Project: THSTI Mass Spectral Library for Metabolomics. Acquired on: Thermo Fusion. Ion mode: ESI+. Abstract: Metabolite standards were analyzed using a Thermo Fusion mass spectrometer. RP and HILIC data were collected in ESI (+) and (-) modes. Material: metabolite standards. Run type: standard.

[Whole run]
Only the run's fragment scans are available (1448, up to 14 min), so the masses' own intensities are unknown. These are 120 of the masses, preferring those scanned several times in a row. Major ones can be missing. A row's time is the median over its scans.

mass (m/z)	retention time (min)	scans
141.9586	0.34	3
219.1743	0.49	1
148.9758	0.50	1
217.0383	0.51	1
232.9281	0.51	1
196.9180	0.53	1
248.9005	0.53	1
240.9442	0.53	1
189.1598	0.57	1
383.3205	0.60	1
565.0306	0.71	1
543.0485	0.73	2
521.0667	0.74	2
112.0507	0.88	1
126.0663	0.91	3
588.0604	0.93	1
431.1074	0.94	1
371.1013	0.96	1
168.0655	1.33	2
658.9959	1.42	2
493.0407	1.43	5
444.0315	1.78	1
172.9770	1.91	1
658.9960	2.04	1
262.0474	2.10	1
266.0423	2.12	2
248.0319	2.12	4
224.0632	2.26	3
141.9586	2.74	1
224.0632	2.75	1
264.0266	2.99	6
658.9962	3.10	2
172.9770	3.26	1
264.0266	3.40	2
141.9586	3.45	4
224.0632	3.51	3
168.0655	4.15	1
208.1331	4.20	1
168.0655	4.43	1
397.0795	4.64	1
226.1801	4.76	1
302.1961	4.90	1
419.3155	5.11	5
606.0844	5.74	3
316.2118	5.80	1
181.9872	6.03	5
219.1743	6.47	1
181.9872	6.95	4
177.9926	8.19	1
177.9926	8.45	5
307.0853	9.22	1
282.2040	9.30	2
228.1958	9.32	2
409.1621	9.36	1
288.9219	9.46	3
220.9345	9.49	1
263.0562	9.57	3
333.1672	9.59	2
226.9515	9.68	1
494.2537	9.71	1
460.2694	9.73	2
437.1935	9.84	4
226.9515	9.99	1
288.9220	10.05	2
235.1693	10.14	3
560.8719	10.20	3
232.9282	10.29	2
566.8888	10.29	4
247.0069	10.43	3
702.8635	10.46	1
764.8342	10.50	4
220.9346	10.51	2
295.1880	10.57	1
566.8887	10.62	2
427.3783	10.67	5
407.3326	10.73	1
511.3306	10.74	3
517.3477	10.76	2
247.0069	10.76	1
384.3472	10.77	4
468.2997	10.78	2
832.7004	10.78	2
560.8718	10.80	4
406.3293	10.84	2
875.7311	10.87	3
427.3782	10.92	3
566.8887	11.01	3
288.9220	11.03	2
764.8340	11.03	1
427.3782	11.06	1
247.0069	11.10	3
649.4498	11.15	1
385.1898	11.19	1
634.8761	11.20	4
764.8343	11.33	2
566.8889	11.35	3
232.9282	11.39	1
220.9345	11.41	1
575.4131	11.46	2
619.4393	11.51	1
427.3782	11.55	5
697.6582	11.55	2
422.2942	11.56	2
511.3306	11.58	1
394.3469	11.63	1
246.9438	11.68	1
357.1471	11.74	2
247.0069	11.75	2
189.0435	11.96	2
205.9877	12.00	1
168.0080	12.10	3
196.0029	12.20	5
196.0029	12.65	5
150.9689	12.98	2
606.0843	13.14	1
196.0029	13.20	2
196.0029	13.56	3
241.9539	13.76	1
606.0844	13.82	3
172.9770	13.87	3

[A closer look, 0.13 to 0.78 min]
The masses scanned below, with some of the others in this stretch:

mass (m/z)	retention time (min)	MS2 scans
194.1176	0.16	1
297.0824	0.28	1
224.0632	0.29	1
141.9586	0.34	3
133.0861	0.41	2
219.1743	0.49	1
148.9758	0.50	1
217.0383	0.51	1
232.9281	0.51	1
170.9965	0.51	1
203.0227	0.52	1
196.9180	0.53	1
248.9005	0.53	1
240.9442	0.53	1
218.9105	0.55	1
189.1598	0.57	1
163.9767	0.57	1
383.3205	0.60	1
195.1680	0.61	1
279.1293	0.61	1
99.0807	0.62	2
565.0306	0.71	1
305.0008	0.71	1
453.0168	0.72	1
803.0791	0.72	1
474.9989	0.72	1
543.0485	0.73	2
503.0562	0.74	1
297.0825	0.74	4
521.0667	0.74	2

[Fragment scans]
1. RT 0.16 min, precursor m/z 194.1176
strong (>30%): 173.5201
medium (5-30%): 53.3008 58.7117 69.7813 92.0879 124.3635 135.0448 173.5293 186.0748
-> Precursor loses C3H9N to 135.0448. Ion formula C11H16NO2+; adduct and structure open. Much of the strong signal is not assigned to this ion.

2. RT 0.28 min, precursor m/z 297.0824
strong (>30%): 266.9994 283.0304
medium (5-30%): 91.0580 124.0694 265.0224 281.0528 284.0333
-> Likely iron adduct ion: FeC10H25O4S+. Estimated probability 0.68.

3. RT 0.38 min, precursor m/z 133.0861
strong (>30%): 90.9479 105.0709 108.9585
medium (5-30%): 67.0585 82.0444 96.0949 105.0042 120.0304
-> Ion C6H13O3+, likely [M+H]+ of C6H12O3; structure open. Much of the strong signal is not assigned to this ion.

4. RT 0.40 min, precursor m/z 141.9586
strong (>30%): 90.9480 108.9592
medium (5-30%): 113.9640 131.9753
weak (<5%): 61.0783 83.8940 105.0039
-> Reads as inorganic or metal-containing ion. Estimated probability 0.80.

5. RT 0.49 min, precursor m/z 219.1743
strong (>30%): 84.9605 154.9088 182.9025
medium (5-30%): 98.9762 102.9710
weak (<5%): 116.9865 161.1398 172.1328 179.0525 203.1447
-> Tentative composition C15H23O+. A better scan would help confirm this. Much of the strong signal is not assigned to this ion.

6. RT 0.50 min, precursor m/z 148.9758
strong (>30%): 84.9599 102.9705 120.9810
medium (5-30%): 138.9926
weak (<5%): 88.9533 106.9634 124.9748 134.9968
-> Reads as inorganic or metal-containing ion. Estimated probability 0.80.

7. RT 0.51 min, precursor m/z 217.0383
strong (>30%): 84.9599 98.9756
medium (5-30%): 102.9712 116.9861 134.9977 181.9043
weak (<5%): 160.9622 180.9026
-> Reads as inorganic or metal-containing ion. Estimated probability 0.80.

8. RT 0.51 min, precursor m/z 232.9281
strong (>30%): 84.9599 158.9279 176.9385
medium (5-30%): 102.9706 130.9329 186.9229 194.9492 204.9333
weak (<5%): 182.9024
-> Reads as inorganic or metal-containing ion. Estimated probability 0.80.

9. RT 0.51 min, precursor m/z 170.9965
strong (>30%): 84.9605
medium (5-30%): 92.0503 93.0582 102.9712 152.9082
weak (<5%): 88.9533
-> Reads as inorganic or metal-containing ion. Estimated probability 0.80.

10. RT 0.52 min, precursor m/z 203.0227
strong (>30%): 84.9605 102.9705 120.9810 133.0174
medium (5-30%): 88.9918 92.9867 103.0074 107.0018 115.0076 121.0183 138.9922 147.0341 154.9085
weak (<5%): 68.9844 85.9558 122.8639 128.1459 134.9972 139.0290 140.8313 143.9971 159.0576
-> Likely calcium adduct ion: CaC6H11O5+. Estimated probability 0.56.

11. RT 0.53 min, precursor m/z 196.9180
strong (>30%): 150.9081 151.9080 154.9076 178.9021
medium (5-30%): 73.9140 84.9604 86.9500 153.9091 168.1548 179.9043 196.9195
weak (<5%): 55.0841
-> Reads as inorganic or metal-containing ion. Estimated probability 0.80.

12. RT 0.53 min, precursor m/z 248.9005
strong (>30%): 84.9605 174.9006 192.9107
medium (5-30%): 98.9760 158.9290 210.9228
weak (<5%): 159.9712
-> Reads as inorganic or metal-containing ion. Estimated probability 0.80.

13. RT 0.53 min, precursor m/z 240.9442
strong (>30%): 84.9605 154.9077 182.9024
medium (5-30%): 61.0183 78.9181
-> Reads as inorganic or metal-containing ion. Estimated probability 0.65.

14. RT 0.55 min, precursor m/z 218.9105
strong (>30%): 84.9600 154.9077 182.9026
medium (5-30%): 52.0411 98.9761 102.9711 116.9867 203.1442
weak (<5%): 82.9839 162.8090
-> Reads as inorganic or metal-containing ion. Estimated probability 0.80.

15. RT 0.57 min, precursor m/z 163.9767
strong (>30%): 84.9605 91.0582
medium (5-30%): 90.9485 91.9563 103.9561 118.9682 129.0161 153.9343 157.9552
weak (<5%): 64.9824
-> Reads as inorganic or metal-containing ion. Estimated probability 0.80.

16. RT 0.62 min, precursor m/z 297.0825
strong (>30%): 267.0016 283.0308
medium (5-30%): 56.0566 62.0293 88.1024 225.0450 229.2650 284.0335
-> Likely iron adduct ion: FeC10H25O4S+. Estimated probability 0.68.

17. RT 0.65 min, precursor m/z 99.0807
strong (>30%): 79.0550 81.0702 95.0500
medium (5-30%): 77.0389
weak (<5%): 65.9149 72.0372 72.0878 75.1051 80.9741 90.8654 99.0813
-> Precursor loses H2O to 81.0702. Ion C6H11O+, likely [M+H]+ of C6H10O; structure open.

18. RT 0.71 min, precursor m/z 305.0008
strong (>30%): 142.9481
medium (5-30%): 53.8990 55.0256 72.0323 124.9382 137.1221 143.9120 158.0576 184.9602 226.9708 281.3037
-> Reads as inorganic or metal-containing ion. Estimated probability 0.65.

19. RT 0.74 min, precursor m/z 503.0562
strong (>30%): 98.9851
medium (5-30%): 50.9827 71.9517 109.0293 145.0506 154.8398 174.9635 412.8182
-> Ion C12H25O17P2+, likely [M+H]+ of C12H24O17P2; structure open. Estimated probability 0.91. Likely class: Organooxygen compounds. A better scan would help confirm this.
Ranked candidates for C12H24O17P2 [M+H]+: 17% O=P(O)(O)OCC1OC(OC2C(COP(=O)(O)O)OC(O)C(O)C2O)C(O)C(O)C1O; 9% O=P(O)(O)OCC1OC(OC2OC(COP(=O)(O)O)C(O)C(O)C2O)C(O)C(O)C1O; 8% O=P(O)(O)OCC1OC(OP(=O)(O)OCC2OC(O)C(O)C(O)C2O)C(O)C(O)C1O; 8% O=C(COP(=O)(O)OCC(=O)C(O)C(O)C(O)COP(=O)(O)O)C(O)C(O)C(O)CO; 4% O=P(O)(O)OC1C(O)C(O)C(O)C(O)C1OC1C(O)C(O)C(O)C(O)C1OP(=O)(O)O; 54% not listed

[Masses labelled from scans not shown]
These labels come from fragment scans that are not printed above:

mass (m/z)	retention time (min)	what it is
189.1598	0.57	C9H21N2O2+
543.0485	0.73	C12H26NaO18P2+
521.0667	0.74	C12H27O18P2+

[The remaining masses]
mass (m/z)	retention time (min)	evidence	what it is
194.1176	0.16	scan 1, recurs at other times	probably C11H16NO2+ (the spectrum may be mixed) (perhaps background, or a peak's tail)
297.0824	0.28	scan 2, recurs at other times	probably an iron adduct ion (perhaps background, or a peak's tail)
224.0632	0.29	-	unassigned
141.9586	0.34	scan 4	probably an inorganic or metal-containing ion
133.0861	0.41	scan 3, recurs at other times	probably C6H12O3 [M+H]+ (the spectrum may be mixed) (perhaps background, or a peak's tail)
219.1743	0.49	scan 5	tentatively C15H23O+ (the spectrum may be mixed)
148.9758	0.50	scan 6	probably an inorganic or metal-containing ion
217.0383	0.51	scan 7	probably an inorganic or metal-containing ion
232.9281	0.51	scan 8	probably an inorganic or metal-containing ion
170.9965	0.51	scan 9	probably an inorganic or metal-containing ion
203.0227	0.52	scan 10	probably a calcium adduct ion
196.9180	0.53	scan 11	probably an inorganic or metal-containing ion
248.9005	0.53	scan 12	probably an inorganic or metal-containing ion
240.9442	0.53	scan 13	probably an inorganic or metal-containing ion
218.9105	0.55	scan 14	probably an inorganic or metal-containing ion
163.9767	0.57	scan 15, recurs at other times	probably an inorganic or metal-containing ion (perhaps background, or a peak's tail)
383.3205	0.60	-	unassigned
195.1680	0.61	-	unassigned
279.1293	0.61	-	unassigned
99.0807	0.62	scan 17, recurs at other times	probably C6H10O [M+H]+ (perhaps background, or a peak's tail)
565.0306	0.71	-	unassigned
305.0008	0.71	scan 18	probably an inorganic or metal-containing ion
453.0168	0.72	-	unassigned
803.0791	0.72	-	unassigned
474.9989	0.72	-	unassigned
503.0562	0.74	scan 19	probably C12H24O17P2 [M+H]+
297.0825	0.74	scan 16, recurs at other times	probably an iron adduct ion (perhaps background, or a peak's tail)